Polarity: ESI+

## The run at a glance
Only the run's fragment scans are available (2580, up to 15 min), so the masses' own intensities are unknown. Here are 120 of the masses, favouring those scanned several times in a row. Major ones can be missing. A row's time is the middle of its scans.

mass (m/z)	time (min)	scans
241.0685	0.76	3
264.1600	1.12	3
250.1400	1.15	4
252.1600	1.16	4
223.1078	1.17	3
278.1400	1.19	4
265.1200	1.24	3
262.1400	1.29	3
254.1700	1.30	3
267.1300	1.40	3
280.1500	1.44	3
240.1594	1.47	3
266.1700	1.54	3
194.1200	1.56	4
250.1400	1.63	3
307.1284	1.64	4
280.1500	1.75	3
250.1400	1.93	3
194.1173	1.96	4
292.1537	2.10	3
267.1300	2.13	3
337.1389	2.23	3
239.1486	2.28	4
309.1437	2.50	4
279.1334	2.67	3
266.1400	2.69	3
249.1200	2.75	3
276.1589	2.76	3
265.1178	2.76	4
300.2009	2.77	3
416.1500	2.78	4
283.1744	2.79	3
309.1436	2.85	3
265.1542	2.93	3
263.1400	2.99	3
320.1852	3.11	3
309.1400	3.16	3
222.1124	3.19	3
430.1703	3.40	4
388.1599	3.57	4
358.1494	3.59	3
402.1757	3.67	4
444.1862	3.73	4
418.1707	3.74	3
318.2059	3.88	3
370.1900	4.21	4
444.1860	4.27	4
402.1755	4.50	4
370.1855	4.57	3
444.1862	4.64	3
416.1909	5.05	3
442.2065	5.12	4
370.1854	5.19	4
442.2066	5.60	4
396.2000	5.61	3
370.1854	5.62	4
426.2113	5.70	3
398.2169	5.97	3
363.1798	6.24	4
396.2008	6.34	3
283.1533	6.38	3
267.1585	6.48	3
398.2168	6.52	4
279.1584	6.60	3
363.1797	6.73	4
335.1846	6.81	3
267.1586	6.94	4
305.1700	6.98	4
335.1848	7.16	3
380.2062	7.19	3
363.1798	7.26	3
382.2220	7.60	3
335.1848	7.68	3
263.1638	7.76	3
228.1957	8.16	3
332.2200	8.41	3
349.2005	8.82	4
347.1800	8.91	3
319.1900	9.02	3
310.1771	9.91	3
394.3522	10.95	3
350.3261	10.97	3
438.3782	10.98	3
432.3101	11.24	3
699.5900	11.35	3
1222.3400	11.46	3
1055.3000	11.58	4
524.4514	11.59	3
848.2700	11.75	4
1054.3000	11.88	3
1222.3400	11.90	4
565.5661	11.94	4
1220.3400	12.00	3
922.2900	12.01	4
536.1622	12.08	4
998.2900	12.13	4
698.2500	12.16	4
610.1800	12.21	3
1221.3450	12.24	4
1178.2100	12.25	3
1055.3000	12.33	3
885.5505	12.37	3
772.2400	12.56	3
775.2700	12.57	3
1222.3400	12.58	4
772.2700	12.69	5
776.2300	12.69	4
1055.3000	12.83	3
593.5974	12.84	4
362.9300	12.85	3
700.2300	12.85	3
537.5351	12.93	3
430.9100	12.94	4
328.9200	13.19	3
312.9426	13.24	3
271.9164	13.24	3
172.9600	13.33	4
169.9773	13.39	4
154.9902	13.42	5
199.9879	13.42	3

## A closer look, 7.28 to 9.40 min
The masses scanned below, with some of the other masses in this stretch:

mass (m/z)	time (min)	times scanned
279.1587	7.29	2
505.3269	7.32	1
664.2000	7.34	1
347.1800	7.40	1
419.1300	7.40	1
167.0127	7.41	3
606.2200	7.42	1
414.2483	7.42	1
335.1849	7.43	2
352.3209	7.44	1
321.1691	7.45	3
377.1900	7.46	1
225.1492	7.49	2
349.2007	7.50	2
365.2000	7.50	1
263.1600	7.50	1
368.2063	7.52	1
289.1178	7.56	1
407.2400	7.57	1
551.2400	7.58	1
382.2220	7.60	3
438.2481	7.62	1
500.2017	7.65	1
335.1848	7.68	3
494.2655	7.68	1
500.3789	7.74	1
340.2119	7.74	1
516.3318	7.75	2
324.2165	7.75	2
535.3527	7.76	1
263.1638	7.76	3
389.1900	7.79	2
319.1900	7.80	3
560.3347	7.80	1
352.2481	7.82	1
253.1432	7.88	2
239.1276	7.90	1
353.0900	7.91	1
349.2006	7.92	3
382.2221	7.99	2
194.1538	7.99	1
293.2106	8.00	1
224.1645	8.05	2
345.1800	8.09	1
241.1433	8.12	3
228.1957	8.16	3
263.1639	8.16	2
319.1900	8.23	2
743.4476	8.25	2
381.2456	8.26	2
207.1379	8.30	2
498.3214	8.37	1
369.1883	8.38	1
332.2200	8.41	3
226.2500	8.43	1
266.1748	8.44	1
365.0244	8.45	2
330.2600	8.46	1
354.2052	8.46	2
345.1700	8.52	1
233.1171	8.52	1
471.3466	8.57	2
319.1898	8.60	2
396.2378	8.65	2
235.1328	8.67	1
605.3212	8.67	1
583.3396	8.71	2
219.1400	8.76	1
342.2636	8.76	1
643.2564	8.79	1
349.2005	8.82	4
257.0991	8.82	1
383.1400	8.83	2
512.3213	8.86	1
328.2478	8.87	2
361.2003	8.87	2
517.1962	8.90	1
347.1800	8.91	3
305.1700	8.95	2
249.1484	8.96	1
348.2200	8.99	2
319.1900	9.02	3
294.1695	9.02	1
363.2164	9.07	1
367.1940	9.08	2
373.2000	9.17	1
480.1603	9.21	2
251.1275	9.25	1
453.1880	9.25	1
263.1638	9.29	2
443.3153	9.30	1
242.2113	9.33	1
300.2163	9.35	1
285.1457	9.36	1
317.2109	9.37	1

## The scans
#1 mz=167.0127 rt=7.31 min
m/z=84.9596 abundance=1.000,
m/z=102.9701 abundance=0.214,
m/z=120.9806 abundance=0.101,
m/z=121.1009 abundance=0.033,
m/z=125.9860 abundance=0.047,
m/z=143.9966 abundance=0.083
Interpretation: Likely inorganic or metal-containing ion.

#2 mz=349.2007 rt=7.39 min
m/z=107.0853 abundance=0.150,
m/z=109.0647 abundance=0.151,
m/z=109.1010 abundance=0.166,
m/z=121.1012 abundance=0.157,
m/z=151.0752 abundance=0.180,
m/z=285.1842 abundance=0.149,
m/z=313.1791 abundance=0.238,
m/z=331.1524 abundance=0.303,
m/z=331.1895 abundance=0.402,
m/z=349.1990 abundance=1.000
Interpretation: Likely formula C20H28O5 ([M+H]+, ion C20H29O5+).
Peaks:
  349.1990 precursor
  331.1895 C20H27O4+ (loss of H2O)
  313.1791 C20H25O3+ (loss of 2 H2O)
  285.1842 C19H25O2+ (loss of CH2O2 + H2O)
  151.0752 C9H11O2+ (loss of C11H18O3)
  121.1012 C9H13+
  109.1010 C8H13+
  109.0647 C7H9O+
  107.0853 C8H11+

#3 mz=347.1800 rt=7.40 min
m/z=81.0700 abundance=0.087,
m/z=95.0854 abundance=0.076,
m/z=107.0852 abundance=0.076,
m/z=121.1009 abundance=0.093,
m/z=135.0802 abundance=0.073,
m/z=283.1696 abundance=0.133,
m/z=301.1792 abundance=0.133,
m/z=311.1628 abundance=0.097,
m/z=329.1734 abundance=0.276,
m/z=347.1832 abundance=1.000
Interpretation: Small ions: 135.0802 C9H11O+, 121.1009 C9H13+, 107.0852 C8H11+, 95.0854 C7H11+, 81.0700 C6H9+. Formula: undetermined. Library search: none.

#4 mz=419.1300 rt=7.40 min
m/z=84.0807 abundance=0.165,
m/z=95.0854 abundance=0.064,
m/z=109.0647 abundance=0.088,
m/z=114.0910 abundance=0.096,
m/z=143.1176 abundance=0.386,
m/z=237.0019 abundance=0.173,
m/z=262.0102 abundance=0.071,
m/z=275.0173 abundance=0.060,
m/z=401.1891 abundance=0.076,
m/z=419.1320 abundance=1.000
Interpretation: Small ions: 143.1176 C7H15N2O+, 109.0647 C7H9O+, 95.0854 C7H11+, 84.0807 C5H10N+. Possible markers: 84.0807 (lysine or pipecolate immonium). Tentative formulas, best first: C17H19N6O7+, score 0.16. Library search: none.

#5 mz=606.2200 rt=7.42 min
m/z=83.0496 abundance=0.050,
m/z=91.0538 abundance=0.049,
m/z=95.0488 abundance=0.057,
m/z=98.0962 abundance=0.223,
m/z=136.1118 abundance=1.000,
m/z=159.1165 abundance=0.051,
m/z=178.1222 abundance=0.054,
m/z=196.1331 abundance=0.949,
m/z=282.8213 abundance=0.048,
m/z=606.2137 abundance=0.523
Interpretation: Small ions: 159.1165 C12H15+, 136.1118 C9H14N+, 98.0962 C6H12N+, 95.0488 C6H7O+. Tentative formulas, best first: C29H36NO13+, score 0.16. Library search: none.

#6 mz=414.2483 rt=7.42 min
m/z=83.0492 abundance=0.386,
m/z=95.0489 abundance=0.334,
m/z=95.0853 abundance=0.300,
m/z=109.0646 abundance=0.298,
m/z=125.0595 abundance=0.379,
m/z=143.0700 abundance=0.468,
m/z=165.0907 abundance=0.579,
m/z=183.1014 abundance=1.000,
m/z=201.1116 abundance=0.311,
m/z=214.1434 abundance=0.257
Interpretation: Likely formula C21H35NO7 ([M+H]+, ion C21H36NO7+).
Peaks:
  214.1434 C11H20NO3+
  201.1116 C10H17O4+
  183.1014 C10H15O3+
  165.0907 C10H13O2+
  143.0700 C7H11O3+
  125.0595 C7H9O2+
  109.0646 C7H9O+
  95.0853 C7H11+
  95.0489 C6H7O+
  83.0492 C5H7O+

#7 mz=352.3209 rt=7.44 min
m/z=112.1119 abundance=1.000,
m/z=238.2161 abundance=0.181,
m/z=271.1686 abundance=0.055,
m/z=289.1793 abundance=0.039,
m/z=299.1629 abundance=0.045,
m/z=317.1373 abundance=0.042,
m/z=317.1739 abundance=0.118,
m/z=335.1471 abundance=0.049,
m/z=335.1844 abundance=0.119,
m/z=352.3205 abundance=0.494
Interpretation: Small ions: 112.1119 C7H14N+. Tentative formulas, best first: C22H42NO2+, score 0.35. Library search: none.

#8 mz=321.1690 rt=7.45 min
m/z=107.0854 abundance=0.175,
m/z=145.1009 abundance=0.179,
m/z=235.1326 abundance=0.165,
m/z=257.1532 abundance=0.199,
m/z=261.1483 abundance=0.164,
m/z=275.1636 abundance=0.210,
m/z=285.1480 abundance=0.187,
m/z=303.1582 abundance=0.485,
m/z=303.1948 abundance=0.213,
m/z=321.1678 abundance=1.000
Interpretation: Likely formula C18H24O5 ([M+H]+, ion C18H25O5+).
Peaks:
  321.1678 precursor
  303.1582 C18H23O4+ (loss of H2O)
  285.1480 C18H21O3+ (loss of 2 H2O)
  275.1636 C17H23O3+ (loss of CH2O2)
  261.1483 C16H21O3+ (loss of C2H4O2)
  257.1532 C17H21O2+ (loss of CH2O2 + H2O)
  235.1326 C14H19O3+ (loss of C4H6O2)
  145.1009 C11H13+ (loss of C7H12O5)
  107.0854 C8H11+

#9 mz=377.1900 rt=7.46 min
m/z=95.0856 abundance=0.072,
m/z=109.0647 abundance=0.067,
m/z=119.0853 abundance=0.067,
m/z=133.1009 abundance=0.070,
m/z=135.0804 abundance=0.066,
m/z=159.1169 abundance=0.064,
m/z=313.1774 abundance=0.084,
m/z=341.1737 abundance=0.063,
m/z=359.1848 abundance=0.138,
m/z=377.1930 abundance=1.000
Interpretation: Ion formula probably C19H30NaO6+.
Peaks:
  377.1930 precursor
  313.1774 C18H26NaO3+ (loss of CH2O2 + H2O)
  159.1169 C12H15+
  135.0804 C9H11O+
  133.1009 C10H13+
  119.0853 C9H11+
  109.0647 C7H9O+
  95.0856 C7H11+

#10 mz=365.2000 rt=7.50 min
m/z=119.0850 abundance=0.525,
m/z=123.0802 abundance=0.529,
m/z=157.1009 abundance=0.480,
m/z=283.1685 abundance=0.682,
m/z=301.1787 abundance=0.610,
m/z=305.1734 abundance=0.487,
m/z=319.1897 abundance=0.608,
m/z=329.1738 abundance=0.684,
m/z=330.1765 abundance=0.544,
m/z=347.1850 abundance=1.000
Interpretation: Reads as calcium adduct ion (CaC16H36NO3Cl+). A better scan would help confirm this.

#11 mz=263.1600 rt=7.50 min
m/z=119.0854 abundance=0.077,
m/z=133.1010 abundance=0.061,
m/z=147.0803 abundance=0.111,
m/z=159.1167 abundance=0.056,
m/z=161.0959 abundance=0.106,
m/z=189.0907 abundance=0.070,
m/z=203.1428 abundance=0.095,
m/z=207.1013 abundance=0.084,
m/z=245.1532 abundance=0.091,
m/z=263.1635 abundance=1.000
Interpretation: Formula: undetermined. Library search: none. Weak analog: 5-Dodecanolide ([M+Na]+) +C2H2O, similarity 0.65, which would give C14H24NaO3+.

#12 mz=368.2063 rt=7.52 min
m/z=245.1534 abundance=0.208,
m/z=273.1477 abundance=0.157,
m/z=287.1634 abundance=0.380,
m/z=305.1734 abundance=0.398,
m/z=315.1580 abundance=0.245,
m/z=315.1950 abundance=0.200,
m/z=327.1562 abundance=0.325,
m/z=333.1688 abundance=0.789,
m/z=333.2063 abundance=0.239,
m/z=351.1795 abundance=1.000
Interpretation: Likely formula C19H26O6 ([M+NH4]+, ion C19H30NO6+). A better scan would help confirm this.
Peaks:
  351.1795 C19H27O6+ (loss of NH3)
  333.1688 C19H25O5+ (loss of H2O + NH3)
  315.1580 C19H23O4+ (loss of 2 H2O + NH3)
  305.1734 C18H25O4+ (loss of CH5NO2)
  287.1634 C18H23O3+
  273.1477 C17H21O3+
  245.1534 C16H21O2+ (loss of C3H9NO4)

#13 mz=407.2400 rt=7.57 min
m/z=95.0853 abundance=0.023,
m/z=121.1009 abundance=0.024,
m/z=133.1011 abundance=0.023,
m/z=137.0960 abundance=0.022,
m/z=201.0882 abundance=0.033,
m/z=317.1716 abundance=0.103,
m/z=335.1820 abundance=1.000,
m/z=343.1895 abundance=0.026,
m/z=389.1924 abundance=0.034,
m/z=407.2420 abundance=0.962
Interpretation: Ion formula probably C21H36NaO6+.
Peaks:
  407.2420 precursor
  335.1820 C17H28NaO5+ (loss of C4H8O)
  317.1716 C17H26NaO4+ (loss of C4H10O2)

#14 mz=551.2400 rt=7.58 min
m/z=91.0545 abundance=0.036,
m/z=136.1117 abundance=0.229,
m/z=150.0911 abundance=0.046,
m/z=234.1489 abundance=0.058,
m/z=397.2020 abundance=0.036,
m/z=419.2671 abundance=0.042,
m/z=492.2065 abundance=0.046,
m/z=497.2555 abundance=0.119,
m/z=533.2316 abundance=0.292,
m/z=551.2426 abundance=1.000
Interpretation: Small ions: 150.0911 C9H12NO+, 136.1117 C9H14N+, 91.0545 C7H7+. Formula: undetermined. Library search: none.

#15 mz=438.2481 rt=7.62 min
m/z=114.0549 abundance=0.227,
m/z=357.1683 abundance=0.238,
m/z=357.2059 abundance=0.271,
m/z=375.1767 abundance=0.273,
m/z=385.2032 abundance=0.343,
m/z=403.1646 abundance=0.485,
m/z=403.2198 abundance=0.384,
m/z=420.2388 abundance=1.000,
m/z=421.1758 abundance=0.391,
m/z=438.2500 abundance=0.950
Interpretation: Ion formula probably C23H36NO7+.
Peaks:
  438.2500 precursor
  420.2388 C23H34NO6+ (loss of H2O)
  357.2059 C22H29O4+
  357.1683 C21H25O5+
  114.0549 C5H8NO2+

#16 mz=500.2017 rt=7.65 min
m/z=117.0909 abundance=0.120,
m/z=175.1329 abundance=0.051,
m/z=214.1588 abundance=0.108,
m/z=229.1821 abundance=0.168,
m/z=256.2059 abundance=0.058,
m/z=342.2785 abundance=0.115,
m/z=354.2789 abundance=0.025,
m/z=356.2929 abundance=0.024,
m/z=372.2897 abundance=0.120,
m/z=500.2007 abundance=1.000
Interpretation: Small ions: 117.0909 C6H13O2+. Formula: undetermined. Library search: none.

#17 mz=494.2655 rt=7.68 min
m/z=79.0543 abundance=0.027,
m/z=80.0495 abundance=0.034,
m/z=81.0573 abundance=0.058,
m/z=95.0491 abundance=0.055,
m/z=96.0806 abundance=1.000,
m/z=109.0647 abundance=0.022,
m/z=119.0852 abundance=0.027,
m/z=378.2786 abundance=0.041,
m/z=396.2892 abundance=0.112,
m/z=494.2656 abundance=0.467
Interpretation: Losses from the precursor: H3PO4 to 396.2892. Tentative formulas, best first: C26H41NO6P+, score 0.85. The first would be C26H40NO6P as [M+H]+. Under C26H41NO6P+: peaks explained: 396.2892 C26H38NO2+, 96.0806 C6H10N+, 95.0491 C6H7O+. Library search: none.

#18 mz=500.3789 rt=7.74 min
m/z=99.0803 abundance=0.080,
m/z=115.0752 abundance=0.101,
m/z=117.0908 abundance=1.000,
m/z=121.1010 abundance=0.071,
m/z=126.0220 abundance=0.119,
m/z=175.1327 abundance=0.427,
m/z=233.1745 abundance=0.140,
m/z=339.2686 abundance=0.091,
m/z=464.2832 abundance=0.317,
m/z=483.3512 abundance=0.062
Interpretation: Likely PPG (8), CC(O)COC(C)COC(C)COC(C)COC(C)COC(C)COC(C)COC(C)CO or a close isomer (C24H50O9, [M+NH4]+). Likely class: Organooxygen compounds.
Peaks:
  483.3512 C24H51O9+ (loss of NH3)
  233.1745 C12H25O4+
  175.1327 C9H19O3+
  121.1010 C9H13+
  117.0908 C6H13O2+
  115.0752 C6H11O2+
  99.0803 C6H11O+
Structure candidates for C24H50O9 [M+NH4]+, most likely first:
  PPG (8), CC(O)COC(C)COC(C)COC(C)COC(C)COC(C)COC(C)COC(C)CO (0.21)
  other (0.79)

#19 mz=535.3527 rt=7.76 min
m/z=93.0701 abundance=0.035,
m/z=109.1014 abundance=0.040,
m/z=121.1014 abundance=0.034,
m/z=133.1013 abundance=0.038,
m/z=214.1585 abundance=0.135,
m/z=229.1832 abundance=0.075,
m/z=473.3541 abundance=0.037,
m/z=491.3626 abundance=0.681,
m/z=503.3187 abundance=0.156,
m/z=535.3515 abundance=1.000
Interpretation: Ion formula probably C33H47N2O4+. A better scan would help confirm this.
Peaks:
  535.3515 precursor
  491.3626 C32H47N2O2+ (loss of CO2)
  473.3541 C32H45N2O+ (loss of CH2O3)
  229.1832 C16H23N+•
  214.1585 C15H20N+
  133.1013 C10H13+
  121.1014 C9H13+
  109.1014 C8H13+
  93.0701 C7H9+

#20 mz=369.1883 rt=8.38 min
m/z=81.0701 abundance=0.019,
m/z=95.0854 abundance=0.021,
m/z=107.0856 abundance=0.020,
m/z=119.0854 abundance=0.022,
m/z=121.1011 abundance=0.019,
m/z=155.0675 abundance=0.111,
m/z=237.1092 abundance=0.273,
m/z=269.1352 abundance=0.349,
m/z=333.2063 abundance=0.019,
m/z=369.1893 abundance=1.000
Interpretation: Small ions: 121.1011 C9H13+, 119.0854 C9H11+, 107.0856 C8H11+, 95.0854 C7H11+, 81.0701 C6H9+. Tentative formulas, best first: C17H30NaO7+, score 0.19. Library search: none.

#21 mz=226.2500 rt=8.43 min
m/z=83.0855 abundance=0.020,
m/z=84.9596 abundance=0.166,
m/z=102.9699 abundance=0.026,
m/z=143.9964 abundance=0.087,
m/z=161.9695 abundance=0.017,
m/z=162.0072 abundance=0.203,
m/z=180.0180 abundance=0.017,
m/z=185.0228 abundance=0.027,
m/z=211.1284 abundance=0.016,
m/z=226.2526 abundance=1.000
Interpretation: Formula: undetermined. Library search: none.

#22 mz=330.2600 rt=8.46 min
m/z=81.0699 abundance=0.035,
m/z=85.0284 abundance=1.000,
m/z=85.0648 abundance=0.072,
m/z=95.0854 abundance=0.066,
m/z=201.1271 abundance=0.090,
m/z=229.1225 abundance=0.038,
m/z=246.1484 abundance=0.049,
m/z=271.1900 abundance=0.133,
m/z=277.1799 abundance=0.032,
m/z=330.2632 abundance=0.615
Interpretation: Small ions: 95.0854 C7H11+, 85.0648 C5H9O+, 85.0284 C4H5O2+. Formula: undetermined. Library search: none.

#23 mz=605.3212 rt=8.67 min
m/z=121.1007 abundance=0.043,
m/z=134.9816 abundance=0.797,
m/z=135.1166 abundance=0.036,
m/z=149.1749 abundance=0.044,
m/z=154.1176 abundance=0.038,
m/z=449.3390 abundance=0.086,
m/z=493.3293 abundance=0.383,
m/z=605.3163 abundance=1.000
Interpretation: Small ions: 121.1007 C9H13+. Tentative formulas, best first: C31H51NaO8P+, score 0.14. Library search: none.

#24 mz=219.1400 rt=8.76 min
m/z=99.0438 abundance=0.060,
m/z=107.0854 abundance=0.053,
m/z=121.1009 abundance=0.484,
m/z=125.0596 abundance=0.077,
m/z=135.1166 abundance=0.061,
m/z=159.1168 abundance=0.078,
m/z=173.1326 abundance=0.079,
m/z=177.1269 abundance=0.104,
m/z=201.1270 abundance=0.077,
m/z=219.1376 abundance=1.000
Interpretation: Small ions: 173.1326 C13H17+. Tentative formulas, best first: C11H23O2S+, score 0.30. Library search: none.

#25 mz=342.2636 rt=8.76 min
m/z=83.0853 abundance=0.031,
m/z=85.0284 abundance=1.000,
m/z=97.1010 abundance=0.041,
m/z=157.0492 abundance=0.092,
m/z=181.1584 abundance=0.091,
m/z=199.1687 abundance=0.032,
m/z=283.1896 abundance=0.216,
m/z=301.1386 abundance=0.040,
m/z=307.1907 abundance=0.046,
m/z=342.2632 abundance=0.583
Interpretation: acylcarnitine; CAR 12:1; C19H35NO4; [M+H]+. Double-bond position and branching are not determined.
Peaks:
  342.2632 precursor
  283.1896 C16H27O4+ (loss of C3H9N)
  181.1584 C12H21O+ (loss of C7H15NO3)
  157.0492 C7H9O4+ (loss of C12H27N)
  97.1010 C7H13+
  85.0284 C4H5O2+

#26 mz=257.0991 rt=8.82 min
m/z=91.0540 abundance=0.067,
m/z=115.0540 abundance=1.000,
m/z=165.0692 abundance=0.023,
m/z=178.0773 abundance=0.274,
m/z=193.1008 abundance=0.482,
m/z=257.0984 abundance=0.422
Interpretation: The ion is C16H17OS+.
Peaks:
  257.0984 precursor
  193.1008 C15H13+ (loss of CH4OS)
  178.0773 C14H10+•
  115.0540 C9H7+ (loss of C7H10OS)
  91.0540 C7H7+ (loss of C9H10OS)

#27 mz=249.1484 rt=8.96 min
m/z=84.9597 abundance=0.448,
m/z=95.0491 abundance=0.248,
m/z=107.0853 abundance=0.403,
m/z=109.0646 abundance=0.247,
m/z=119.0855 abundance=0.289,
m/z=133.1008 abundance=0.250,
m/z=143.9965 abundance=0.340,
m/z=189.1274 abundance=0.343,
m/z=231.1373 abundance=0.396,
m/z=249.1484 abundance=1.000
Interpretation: Likely formula C15H20O3 ([M+H]+, ion C15H21O3+).
Peaks:
  249.1484 precursor
  231.1373 C15H19O2+ (loss of H2O)
  189.1274 C13H17O+ (loss of C2H4O2)
  133.1008 C10H13+ (loss of C5H8O3)
  119.0855 C9H11+ (loss of C6H10O3)
  109.0646 C7H9O+ (loss of C8H12O2)
  107.0853 C8H11+ (loss of C7H10O3)
  95.0491 C6H7O+ (loss of C9H14O2)

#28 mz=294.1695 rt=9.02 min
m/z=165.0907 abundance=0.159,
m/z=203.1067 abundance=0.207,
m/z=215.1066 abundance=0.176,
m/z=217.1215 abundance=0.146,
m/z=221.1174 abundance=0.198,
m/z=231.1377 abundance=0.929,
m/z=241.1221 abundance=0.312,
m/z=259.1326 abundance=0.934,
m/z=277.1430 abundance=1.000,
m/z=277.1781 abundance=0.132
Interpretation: Likely formula C16H20O4 ([M+NH4]+, ion C16H24NO4+).
Peaks:
  277.1430 C16H21O4+ (loss of NH3)
  259.1326 C16H19O3+ (loss of H2O + NH3)
  241.1221 C16H17O2+ (loss of 2 H2O + NH3)
  231.1377 C15H19O2+ (loss of CH5NO2)
  221.1174 C13H17O3+ (loss of C3H7NO)
  217.1215 C14H17O2+ (loss of C2H7NO2)
  215.1066 C14H15O2+
  203.1067 C13H15O2+ (loss of C3H9NO2)
  165.0907 C10H13O2+ (loss of C6H11NO2)
Structure candidates for C16H20O4 [M+NH4]+, most likely first:
  CC1=C(C)C(=O)C(CCC2(C)CCC(=O)O2)=C(C)C1=O (0.24)
  CC(=CCC1=C(C)C(=O)C(C)=C(C)C1=O)CCC(=O)O (0.16)
  other (0.60)

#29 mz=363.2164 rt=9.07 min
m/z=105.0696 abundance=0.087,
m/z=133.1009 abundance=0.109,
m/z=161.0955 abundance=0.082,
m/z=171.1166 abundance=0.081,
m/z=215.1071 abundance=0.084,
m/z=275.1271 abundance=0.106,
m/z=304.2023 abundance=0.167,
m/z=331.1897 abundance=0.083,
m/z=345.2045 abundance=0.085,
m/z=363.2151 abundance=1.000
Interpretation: Likely formula C21H30O5 ([M+H]+, ion C21H31O5+).
Peaks:
  363.2151 precursor
  345.2045 C21H29O4+ (loss of H2O)
  331.1897 C20H27O4+ (loss of CH4O)
  304.2023 C19H28O3+•
  275.1271 C16H19O4+ (loss of C5H12O)
  215.1071 C14H15O2+ (loss of C7H16O3)
  171.1166 C13H15+ (loss of C8H16O5)
  161.0955 C11H13O+
  133.1009 C10H13+
  105.0696 C8H9+

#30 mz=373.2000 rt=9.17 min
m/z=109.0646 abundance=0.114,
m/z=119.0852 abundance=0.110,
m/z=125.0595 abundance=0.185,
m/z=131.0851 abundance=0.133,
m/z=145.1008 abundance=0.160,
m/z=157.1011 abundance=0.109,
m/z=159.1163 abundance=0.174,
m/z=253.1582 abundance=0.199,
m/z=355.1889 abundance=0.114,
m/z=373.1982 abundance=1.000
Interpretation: The ion is C22H29O5+.
Peaks:
  373.1982 precursor
  355.1889 C22H27O4+ (loss of H2O)
  253.1582 C18H21O+ (loss of C4H8O4)
  159.1163 C12H15+
  157.1011 C12H13+
  145.1008 C11H13+
  131.0851 C10H11+
  125.0595 C7H9O2+
  119.0852 C9H11+
  109.0646 C7H9O+

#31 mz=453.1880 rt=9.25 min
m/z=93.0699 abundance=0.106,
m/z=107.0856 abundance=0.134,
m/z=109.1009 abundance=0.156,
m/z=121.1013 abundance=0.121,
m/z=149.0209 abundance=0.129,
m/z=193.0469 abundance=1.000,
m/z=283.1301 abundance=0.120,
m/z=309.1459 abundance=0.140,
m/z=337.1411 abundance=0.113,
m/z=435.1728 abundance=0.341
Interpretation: Likely formula C24H30O7 ([M+Na]+, ion C24H30NaO7+).
Peaks:
  337.1411 C19H22NaO4+ (loss of C5H8O3)
  309.1459 C18H22NaO3+ (loss of C6H8O4)
  283.1301 C16H20NaO3+ (loss of C8H10O4)
  193.0469 C8H10NaO4+
  149.0209 C6H6NaO3+
  121.1013 C9H13+
  109.1009 C8H13+
  107.0856 C8H11+
  93.0699 C7H9+

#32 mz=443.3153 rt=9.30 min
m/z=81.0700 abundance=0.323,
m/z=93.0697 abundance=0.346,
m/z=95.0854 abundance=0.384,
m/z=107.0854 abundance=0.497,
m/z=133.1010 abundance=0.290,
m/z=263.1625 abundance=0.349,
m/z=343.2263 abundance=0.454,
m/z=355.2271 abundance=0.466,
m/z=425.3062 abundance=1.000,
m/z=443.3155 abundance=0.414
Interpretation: The ion is C28H43O4+.
Peaks:
  443.3155 precursor
  425.3062 C28H41O3+ (loss of H2O)
  355.2271 C23H31O3+ (loss of C5H12O)
  343.2263 C22H31O3+ (loss of C6H12O)
  263.1625 C16H23O3+ (loss of C12H20O)
  133.1010 C10H13+
  107.0854 C8H11+
  95.0854 C7H11+
  93.0697 C7H9+
  81.0700 C6H9+

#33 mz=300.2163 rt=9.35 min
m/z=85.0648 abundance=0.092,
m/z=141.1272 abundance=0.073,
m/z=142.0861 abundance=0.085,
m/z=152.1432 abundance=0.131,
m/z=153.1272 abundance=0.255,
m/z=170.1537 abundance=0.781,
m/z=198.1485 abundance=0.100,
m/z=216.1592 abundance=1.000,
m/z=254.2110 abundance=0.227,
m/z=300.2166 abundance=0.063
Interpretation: Likely formula C16H29NO4 ([M+H]+, ion C16H30NO4+). Likely class: Carboxylic acids and derivatives.
Peaks:
  300.2166 precursor
  254.2110 C15H28NO2+ (loss of CH2O2)
  216.1592 C11H22NO3+ (loss of C5H8O)
  198.1485 C11H20NO2+ (loss of C5H10O2)
  170.1537 C10H20NO+ (loss of C6H10O3)
  153.1272 C10H17O+ (loss of C6H13NO3)
  152.1432 C10H18N+ (loss of C6H12O4)
  142.0861 C7H12NO2+ (loss of C9H18O2)
  141.1272 C9H17O+ (loss of C7H13NO3)
  85.0648 C5H9O+

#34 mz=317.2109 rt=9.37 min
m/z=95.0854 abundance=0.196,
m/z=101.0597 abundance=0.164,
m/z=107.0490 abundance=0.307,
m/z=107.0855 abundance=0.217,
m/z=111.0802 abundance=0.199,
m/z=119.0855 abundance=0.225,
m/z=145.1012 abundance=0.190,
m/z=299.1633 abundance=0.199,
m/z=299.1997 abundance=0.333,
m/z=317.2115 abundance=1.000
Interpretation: The ion is C20H29O3+.
Peaks:
  317.2115 precursor
  299.1997 C20H27O2+ (loss of H2O)
  145.1012 C11H13+ (loss of C9H16O3)
  119.0855 C9H11+ (loss of C11H18O3)
  111.0802 C7H11O+
  107.0855 C8H11+
  107.0490 C7H7O+
  101.0597 C5H9O2+
  95.0854 C7H11+

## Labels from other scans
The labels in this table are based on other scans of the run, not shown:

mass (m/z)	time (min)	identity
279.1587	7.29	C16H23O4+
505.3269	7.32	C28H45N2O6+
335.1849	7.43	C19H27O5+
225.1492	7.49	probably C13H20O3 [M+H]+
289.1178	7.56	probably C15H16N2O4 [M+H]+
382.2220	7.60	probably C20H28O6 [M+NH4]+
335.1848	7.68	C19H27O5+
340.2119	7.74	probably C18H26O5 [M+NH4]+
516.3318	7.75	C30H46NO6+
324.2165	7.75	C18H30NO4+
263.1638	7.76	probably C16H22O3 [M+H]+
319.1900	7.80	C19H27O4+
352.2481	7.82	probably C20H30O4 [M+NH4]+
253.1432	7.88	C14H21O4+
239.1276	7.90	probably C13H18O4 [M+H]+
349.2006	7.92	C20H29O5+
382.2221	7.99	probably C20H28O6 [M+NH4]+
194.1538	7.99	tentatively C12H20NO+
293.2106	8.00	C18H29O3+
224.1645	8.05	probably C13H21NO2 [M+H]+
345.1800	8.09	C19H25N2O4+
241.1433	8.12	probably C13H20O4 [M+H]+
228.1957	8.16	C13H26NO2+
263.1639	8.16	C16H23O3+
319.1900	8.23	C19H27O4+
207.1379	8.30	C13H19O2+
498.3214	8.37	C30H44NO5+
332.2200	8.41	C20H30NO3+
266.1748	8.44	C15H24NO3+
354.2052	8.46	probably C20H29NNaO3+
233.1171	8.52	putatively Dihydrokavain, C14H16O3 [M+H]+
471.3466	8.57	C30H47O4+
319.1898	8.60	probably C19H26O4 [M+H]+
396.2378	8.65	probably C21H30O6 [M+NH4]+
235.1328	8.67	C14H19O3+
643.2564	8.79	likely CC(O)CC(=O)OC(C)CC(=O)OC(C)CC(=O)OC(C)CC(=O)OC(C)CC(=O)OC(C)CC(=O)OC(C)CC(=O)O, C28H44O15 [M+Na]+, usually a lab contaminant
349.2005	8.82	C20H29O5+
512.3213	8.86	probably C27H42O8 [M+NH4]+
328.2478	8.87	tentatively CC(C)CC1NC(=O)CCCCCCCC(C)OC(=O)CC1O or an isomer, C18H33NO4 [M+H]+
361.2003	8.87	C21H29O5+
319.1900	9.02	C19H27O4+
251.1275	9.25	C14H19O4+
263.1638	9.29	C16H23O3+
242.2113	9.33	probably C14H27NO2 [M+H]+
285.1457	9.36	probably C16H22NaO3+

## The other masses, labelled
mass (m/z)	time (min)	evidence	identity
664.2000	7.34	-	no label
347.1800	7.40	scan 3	no label
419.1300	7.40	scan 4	no label
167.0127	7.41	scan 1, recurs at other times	probably an inorganic or metal-containing ion (perhaps background, or a peak's tail)
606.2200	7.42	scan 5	no label
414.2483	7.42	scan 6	probably C21H35NO7 [M+H]+
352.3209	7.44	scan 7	no label
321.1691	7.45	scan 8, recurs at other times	probably C18H24O5 [M+H]+ (perhaps background, or a peak's tail)
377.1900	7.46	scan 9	tentatively C19H30NaO6+
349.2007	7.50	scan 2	probably C20H28O5 [M+H]+
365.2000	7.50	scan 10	probably a calcium adduct ion
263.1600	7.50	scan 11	no label
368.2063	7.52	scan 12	probably C19H26O6 [M+NH4]+
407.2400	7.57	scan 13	tentatively C21H36NaO6+
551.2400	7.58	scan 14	no label
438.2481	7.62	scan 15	tentatively C23H36NO7+
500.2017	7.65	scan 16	no label
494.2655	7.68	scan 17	no label
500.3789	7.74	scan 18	likely PPG (8) or an isomer, C24H50O9 [M+NH4]+, usually a lab contaminant
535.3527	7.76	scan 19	tentatively C33H47N2O4+
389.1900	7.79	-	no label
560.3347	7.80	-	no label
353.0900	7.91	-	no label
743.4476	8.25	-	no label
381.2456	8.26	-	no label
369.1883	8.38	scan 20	no label
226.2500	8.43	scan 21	no label
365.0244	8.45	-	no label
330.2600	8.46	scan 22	no label
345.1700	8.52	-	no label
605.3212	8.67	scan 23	no label
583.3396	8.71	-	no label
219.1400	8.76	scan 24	no label
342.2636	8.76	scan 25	CAR 12:1, C19H35NO4 [M+H]+
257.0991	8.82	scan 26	C16H17OS+
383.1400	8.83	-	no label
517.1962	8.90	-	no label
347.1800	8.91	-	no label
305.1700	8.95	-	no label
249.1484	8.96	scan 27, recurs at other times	probably C15H20O3 [M+H]+ (perhaps background, or a peak's tail)
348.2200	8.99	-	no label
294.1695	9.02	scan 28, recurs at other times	probably C16H20O4 [M+NH4]+ (perhaps background, or a peak's tail)
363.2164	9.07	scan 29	probably C21H30O5 [M+H]+
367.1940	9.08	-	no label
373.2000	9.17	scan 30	C22H29O5+
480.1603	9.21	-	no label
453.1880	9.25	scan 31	probably C24H30O7 [M+Na]+
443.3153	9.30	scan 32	C28H43O4+
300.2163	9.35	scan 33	probably C16H29NO4 [M+H]+
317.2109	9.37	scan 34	C20H29O3+